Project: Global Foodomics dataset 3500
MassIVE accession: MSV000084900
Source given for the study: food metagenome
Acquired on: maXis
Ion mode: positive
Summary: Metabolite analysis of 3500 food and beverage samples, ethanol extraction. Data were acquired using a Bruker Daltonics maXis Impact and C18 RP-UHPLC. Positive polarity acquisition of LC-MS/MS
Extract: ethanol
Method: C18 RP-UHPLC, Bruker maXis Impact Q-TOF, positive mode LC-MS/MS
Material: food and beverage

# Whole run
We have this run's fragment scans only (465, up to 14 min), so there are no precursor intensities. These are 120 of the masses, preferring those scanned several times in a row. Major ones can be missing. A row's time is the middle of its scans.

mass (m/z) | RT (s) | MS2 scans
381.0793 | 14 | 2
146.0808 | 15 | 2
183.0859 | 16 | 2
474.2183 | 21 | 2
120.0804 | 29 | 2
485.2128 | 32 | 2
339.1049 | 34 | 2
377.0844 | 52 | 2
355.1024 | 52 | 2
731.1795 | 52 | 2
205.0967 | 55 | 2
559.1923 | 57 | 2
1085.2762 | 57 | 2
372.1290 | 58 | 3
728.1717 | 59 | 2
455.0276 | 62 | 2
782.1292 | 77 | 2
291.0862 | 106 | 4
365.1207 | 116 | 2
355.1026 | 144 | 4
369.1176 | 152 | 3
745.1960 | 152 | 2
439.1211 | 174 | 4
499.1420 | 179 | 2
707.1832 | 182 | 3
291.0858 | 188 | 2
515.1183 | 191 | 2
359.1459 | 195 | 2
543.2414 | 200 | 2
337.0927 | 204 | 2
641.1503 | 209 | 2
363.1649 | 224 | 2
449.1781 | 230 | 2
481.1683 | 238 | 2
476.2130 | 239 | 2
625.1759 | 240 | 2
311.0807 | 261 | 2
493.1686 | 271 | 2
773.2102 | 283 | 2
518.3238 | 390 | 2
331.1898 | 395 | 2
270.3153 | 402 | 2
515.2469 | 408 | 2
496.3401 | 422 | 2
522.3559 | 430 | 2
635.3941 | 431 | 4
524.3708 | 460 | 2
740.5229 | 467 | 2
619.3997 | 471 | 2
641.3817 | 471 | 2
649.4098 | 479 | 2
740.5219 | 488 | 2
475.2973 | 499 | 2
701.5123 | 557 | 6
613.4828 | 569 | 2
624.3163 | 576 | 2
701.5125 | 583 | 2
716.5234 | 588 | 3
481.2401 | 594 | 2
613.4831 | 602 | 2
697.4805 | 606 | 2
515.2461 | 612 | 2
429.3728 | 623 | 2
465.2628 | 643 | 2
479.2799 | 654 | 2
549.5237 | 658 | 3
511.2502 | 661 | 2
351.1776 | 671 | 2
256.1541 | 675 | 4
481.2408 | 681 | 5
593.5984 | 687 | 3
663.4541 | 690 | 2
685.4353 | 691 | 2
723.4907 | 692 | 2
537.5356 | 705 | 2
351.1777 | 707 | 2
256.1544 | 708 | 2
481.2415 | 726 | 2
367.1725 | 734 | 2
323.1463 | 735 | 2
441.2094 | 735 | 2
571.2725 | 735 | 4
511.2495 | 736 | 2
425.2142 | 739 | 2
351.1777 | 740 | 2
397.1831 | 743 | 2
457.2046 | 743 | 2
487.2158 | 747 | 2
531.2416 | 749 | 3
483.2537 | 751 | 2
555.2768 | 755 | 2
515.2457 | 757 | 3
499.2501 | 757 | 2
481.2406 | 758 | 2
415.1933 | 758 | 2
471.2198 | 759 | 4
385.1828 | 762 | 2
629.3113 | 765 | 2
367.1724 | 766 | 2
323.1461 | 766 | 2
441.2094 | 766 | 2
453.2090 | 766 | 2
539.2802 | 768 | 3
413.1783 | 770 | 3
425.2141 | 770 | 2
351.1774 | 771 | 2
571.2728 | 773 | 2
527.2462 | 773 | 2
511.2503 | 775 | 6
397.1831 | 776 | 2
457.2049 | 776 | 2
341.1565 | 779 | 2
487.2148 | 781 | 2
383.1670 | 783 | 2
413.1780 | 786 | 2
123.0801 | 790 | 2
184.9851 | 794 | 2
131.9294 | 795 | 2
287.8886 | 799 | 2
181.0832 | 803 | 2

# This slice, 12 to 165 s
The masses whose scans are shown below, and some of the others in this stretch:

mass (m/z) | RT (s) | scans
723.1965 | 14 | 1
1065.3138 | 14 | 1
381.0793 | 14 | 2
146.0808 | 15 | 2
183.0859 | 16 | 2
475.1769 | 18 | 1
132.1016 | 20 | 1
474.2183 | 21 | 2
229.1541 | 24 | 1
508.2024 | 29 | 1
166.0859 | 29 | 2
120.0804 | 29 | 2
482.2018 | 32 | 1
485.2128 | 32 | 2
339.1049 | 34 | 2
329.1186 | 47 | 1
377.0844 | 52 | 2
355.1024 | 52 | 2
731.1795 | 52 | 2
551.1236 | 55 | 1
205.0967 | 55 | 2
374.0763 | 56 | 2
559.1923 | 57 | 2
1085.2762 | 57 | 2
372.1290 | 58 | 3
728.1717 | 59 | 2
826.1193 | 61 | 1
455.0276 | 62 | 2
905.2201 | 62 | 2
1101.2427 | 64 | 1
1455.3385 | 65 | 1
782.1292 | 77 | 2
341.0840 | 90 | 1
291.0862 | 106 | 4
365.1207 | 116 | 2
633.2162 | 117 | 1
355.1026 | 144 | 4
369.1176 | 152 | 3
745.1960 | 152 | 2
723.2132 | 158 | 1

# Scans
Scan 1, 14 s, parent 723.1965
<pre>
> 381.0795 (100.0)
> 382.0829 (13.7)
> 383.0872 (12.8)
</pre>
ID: Tentative composition C27H40NaO21+. This ion alone may not settle the call.

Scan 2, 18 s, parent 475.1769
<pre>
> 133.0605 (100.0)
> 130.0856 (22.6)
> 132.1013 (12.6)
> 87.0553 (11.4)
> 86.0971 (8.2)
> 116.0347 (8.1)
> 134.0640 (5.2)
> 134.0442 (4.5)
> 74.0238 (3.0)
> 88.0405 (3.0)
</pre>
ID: Low-mass fragments fit 116.0347 C4H6NO3+, 87.0553 C3H7N2O+.

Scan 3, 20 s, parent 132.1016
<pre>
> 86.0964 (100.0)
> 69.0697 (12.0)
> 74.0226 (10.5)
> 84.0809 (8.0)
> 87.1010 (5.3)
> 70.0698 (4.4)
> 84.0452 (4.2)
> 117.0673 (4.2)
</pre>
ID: Tentatively Leucine, CC(C)CC(N)C(=O)O or a related isomer (C6H13NO2, [M+H]+).
Peak formulas, by exact mass: 69.0697 C5H9+ (CH5NO2 lost) | 74.0226 C2H4NO2+ (C4H10 lost) | 84.0809 C5H10N+ (CH4O2 lost) | 86.0964 C5H12N+ (CH2O2 lost)

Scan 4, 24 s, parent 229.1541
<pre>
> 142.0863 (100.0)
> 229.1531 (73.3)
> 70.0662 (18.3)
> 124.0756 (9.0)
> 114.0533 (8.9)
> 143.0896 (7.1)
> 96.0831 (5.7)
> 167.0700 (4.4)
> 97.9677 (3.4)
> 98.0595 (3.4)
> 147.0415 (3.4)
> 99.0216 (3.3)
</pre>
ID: The ion is C11H21N2O3+. A better scan would help confirm this.
Peak formulas, by exact mass: 124.0756 C7H10NO+ | 142.0863 C7H12NO2+ (C4H9NO lost) | 229.1531 precursor

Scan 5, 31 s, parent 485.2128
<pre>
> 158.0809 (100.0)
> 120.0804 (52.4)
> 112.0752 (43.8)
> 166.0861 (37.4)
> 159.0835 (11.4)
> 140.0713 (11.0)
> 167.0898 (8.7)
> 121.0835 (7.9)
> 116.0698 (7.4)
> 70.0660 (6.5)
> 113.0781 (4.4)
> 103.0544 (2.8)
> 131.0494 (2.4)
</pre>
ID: Low-mass fragments fit 158.0809 C7H12NO3+, 120.0804 C8H10N+, 116.0698 C5H10NO2+.

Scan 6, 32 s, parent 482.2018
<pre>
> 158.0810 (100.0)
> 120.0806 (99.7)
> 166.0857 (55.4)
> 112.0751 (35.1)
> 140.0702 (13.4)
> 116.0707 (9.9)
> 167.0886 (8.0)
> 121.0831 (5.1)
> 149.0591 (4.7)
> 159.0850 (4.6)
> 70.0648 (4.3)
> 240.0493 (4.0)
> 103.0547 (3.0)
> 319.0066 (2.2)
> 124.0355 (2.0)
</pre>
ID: Low-mass fragments fit 158.0810 C7H12NO3+, 140.0702 C7H10NO2+, 120.0806 C8H10N+, 116.0707 C5H10NO2+.

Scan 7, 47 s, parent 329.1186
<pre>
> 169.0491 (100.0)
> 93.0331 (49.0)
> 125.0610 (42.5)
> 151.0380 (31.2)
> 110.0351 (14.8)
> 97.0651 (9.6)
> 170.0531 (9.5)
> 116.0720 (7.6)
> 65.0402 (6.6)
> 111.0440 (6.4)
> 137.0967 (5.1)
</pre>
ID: Candidate ion formulas, none certain: C19H18FO4+ 0.70. Assuming C19H18FO4+: assigned product ions: 169.0491 C8H9O4+, 151.0380 C8H7O3+, 125.0610 C4H10FO3+, 97.0651 C6H9O+, 93.0331 C6H5O+, 65.0402 C2H6FO+.

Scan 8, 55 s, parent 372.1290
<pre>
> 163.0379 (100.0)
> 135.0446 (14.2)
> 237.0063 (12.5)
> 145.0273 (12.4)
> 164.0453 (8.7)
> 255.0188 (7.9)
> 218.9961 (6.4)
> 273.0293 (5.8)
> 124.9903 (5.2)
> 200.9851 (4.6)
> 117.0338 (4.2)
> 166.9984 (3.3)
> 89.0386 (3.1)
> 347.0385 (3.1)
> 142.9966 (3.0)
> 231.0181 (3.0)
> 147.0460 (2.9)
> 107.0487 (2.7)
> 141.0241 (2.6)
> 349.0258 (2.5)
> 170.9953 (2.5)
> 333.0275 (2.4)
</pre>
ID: Tentatively Chlorogenic Acid, O=C(C=Cc1ccc(O)c(O)c1)OC1CC(O)(C(=O)O)CC(O)C1O or a related isomer (C16H18O9, [M+NH4]+). This ion alone may not settle the call.
Peak formulas, by exact mass: 117.0338 C8H5O+ | 135.0446 C8H7O2+ | 145.0273 C9H5O2+ | 163.0379 C9H7O3+

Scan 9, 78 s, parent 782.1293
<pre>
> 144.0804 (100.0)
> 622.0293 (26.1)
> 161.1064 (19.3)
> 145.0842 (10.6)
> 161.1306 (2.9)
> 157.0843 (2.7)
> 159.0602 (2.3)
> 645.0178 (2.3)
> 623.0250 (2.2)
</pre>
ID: Low-mass fragments fit 161.1064 C10H13N2+, 144.0804 C10H10N+.

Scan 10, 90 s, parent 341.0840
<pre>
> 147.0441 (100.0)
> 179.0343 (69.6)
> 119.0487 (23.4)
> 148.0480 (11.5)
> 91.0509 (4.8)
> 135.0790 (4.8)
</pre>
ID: No confident match or formula.

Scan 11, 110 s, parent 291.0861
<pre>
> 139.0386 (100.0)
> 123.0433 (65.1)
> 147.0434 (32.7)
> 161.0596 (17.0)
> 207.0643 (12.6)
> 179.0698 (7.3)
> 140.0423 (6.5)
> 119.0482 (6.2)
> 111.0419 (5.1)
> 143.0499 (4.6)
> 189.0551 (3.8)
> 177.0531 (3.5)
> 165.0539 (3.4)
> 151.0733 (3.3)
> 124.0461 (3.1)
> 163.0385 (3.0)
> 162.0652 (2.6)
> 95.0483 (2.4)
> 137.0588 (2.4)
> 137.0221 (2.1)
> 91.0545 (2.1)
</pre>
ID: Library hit: epicatechin; C15H14O6; [M+H]+; Oc1cc(O)c2c(c1)OC(c1ccc(O)c(O)c1)C(O)C2. Could also be 3`,4,4`,5,7-Pentahydroxyflavan (Oc1cc(O)c2c(c1)OC(c1ccc(O)c(O)c1)CC2O).
Peak formulas, by exact mass: 119.0482 C8H7O+ | 137.0221 C7H5O3+ | 139.0386 C7H7O3+ | 147.0434 C9H7O2+ | 161.0596 C10H9O2+ | 163.0385 C9H7O3+ | 165.0539 C9H9O3+ | 179.0698 C10H11O3+ | 189.0551 C11H9O3+ | 207.0643 C11H11O4+ (C4H4O2 lost)

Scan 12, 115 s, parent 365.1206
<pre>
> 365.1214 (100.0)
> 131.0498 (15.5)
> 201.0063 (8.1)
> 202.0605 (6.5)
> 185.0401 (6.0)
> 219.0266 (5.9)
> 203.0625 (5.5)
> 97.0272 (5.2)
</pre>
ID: [M+Na]+ of C16H22O8; probably coniferin, COc1cc(C=CCO)ccc1OC1OC(CO)C(O)C(O)C1O or a near isomer.
Peak formulas, by exact mass: 97.0272 C5H5O2+ | 131.0498 C9H7O+ | 202.0605 C10H11NaO3+• | 219.0266 C9H8NaO5+ | 365.1214 precursor
Ranked candidates for C16H22O8 [M+Na]+: coniferin, COc1cc(C=CCO)ccc1OC1OC(CO)C(O)C(O)C1O: 0.48 | COc1cc(CC=COC2OC(CO)C(O)C(O)C2O)ccc1O: 0.04 | something else: 0.48

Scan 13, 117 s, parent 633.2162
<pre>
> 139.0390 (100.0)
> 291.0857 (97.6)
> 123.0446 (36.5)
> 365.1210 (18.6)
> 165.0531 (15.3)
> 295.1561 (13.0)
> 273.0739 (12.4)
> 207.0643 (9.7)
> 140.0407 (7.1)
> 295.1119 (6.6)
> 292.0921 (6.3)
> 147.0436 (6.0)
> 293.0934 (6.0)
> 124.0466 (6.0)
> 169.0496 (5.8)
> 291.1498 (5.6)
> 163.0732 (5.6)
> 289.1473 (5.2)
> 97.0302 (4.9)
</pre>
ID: Low-mass fragments fit 139.0390 C7H7O3+.

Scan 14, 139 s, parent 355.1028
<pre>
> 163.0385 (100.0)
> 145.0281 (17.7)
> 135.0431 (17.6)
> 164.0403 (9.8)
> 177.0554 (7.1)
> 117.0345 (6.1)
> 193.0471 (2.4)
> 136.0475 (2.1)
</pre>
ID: Chlorogenic Acid, C16H18O9, [M+H]+, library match (level 2). SMILES O=C(C=Cc1ccc(O)c(O)c1)OC1CC(O)(C(=O)O)CC(O)C1O The spectrum does not separate it from Cryptochlorogenic acid (O=C(C=Cc1ccc(O)c(O)c1)OC1C(O)CC(O)(C(=O)O)CC1O).
Peak formulas, by exact mass: 135.0431 C8H7O2+ | 145.0281 C9H5O2+ | 163.0385 C9H7O3+

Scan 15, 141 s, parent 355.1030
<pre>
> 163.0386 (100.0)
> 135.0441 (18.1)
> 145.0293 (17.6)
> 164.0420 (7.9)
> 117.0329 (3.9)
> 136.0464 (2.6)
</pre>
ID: C16H18O9, seen as [M+H]+. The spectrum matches Chlorogenic Acid, O=C(C=Cc1ccc(O)c(O)c1)OC1CC(O)(C(=O)O)CC(O)C1O (MSI level 2). Alternative with the same formula: Cryptochlorogenic acid (O=C(C=Cc1ccc(O)c(O)c1)OC1C(O)CC(O)(C(=O)O)CC1O).
Peak formulas, by exact mass: 117.0329 C8H5O+ | 135.0441 C8H7O2+ | 163.0386 C9H7O3+

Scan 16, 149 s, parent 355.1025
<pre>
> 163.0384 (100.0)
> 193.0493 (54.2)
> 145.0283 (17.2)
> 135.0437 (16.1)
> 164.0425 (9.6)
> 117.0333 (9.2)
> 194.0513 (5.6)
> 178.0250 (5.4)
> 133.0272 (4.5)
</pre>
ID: Level 3: C16H18O9 | [M+H]+ | Chlorogenic Acid or isomer | O=C(C=Cc1ccc(O)c(O)c1)OC1CC(O)(C(=O)O)CC(O)C1O Ambiguous: Cryptochlorogenic acid (O=C(C=Cc1ccc(O)c(O)c1)OC1C(O)CC(O)(C(=O)O)CC1O) fits too.
Peak formulas, by exact mass: 117.0333 C8H5O+ | 135.0437 C8H7O2+ | 145.0283 C9H5O2+ | 163.0384 C9H7O3+

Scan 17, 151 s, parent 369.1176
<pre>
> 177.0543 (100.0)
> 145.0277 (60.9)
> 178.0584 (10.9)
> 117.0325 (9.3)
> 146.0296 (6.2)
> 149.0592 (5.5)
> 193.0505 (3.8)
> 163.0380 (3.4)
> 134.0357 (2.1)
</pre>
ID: 3-O-Feruloylquinic acid, COc1cc(C=CC(=O)OC2CC(O)(C(=O)O)CC(O)C2O)ccc1O or a close isomer (C17H20O9, [M+H]+).
Peak formulas, by exact mass: 117.0325 C8H5O+ | 145.0277 C9H5O2+ | 149.0592 C9H9O2+ | 177.0543 C10H9O3+
Ranked candidates for C17H20O9 [M+H]+: 3-O-Feruloylquinic acid, COc1cc(C=CC(=O)OC2CC(O)(C(=O)O)CC(O)C2O)ccc1O: 0.34 | COc1ccc(C=CC(=O)OC2CC(O)(C(=O)O)CC(O)C2O)cc1O: 0.08 | 4-Feruloylquinic acid, COc1cc(C=CC(=O)OC2C(O)CC(O)(C(=O)O)CC2O)ccc1O: 0.04 | something else: 0.54

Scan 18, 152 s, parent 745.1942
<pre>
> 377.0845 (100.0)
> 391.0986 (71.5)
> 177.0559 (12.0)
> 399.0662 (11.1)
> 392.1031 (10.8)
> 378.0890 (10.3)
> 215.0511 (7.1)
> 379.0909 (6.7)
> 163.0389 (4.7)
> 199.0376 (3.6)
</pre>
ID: C33H38NaO18+; most likely C33H38O18 as [M+Na]+. No structure assigned. Class: Organooxygen compounds.
Peak formulas, by exact mass: 163.0389 C9H7O3+ | 215.0511 C7H12NaO6+ | 391.0986 C17H20NaO9+

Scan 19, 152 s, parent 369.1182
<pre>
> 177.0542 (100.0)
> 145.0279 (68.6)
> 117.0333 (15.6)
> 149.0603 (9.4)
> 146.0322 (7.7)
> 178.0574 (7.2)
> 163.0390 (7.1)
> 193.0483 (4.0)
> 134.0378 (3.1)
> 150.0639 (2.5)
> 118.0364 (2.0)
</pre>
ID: 3-O-Feruloylquinic acid, COc1cc(C=CC(=O)OC2CC(O)(C(=O)O)CC(O)C2O)ccc1O or a close isomer (C17H20O9, [M+H]+). Class: Organooxygen compounds.
Peak formulas, by exact mass: 117.0333 C8H5O+ | 145.0279 C9H5O2+ | 149.0603 C9H9O2+ | 163.0390 C9H7O3+ | 177.0542 C10H9O3+
Ranked candidates for C17H20O9 [M+H]+: 3-O-Feruloylquinic acid, COc1cc(C=CC(=O)OC2CC(O)(C(=O)O)CC(O)C2O)ccc1O: 0.34 | COc1ccc(C=CC(=O)OC2CC(O)(C(=O)O)CC(O)C2O)cc1O: 0.08 | 4-Feruloylquinic acid, COc1cc(C=CC(=O)OC2C(O)CC(O)(C(=O)O)CC2O)ccc1O: 0.04 | something else: 0.54

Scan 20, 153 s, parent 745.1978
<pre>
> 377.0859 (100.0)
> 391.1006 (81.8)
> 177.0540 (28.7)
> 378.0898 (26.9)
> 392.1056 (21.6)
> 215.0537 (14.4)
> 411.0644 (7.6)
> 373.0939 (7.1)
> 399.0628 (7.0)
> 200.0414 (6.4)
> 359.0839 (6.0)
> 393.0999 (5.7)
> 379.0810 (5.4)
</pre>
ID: C33H38NaO18+; most likely C33H38O18 as [M+Na]+. No structure assigned.
Peak formulas, by exact mass: 177.0540 C10H9O3+ | 215.0537 C9H11O6+ | 373.0939 C10H22NaO13+ | 377.0859 C18H17O9+ | 379.0810 C21H15O7+ | 393.0999 C13H22NaO12+

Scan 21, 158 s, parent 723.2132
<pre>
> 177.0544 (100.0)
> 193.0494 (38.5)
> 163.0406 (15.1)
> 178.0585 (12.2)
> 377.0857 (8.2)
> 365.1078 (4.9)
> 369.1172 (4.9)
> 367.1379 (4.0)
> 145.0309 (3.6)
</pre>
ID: Tentative composition C33H39O18+.
Peak formulas, by exact mass: 177.0544 C10H9O3+ | 193.0494 C10H9O4+ | 365.1078 C14H21O11+ | 367.1379 C18H23O8+ | 369.1172 C17H21O9+ | 377.0857 C18H17O9+

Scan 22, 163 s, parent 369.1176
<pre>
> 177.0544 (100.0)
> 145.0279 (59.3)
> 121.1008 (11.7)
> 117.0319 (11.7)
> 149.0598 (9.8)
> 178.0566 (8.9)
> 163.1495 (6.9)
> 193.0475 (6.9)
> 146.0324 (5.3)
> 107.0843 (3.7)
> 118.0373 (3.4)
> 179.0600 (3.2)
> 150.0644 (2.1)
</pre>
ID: Tentatively 3-O-Feruloylquinic acid, COc1cc(C=CC(=O)OC2CC(O)(C(=O)O)CC(O)C2O)ccc1O or a related isomer (C17H20O9, [M+H]+). This ion alone may not settle the call.
Peak formulas, by exact mass: 121.1008 C9H13+ | 145.0279 C9H5O2+ | 149.0598 C9H9O2+ | 177.0544 C10H9O3+

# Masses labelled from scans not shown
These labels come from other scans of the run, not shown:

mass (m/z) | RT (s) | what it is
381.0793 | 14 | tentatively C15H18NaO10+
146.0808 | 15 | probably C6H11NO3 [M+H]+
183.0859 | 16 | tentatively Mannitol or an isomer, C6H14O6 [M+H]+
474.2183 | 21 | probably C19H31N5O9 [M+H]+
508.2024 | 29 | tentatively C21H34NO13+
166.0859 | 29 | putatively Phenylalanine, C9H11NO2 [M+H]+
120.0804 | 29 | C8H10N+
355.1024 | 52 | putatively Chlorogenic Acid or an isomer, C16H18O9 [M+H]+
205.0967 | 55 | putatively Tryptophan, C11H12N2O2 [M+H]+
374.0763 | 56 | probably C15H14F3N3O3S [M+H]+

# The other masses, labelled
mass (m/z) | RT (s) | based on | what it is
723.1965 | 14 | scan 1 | tentatively C27H40NaO21+
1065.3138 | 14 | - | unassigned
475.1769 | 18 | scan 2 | unassigned
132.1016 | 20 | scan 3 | tentatively Leucine or an isomer, C6H13NO2 [M+H]+
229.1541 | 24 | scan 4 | probably C11H21N2O3+
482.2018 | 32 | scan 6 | unassigned
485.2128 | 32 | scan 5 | unassigned
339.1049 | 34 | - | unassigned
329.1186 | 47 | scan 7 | unassigned
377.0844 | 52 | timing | probably [M+Na]+ of the molecule that gives 355.1024 (putatively Chlorogenic Acid or an isomer)
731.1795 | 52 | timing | probably [2M+Na]+ of the molecule that gives 355.1024 (putatively Chlorogenic Acid or an isomer)
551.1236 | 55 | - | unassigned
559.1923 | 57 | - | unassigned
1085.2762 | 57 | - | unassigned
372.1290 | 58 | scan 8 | tentatively Chlorogenic Acid or an isomer, C16H18O9 [M+NH4]+
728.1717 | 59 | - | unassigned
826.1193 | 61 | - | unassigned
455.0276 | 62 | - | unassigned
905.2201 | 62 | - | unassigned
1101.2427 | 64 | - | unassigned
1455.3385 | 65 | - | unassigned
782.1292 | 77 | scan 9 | unassigned
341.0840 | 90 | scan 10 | unassigned
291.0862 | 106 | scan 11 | putatively epicatechin or an isomer, C15H14O6 [M+H]+
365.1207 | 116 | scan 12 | likely coniferin or an isomer, C16H22O8 [M+Na]+
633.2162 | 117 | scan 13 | unassigned
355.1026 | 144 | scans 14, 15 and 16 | putatively Chlorogenic Acid or an isomer, C16H18O9 [M+H]+
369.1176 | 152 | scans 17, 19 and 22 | 3-O-Feruloylquinic acid or an isomer, C17H20O9 [M+H]+
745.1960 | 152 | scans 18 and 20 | probably C33H38O18 [M+Na]+
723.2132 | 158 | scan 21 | tentatively C33H39O18+

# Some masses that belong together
- At 52 s, 3 masses probably come from one molecule, putatively Chlorogenic Acid or an isomer (C16H18O9): 355.1024 [M+H]+, 377.0844 [M+Na]+ and 731.1795 [2M+Na]+.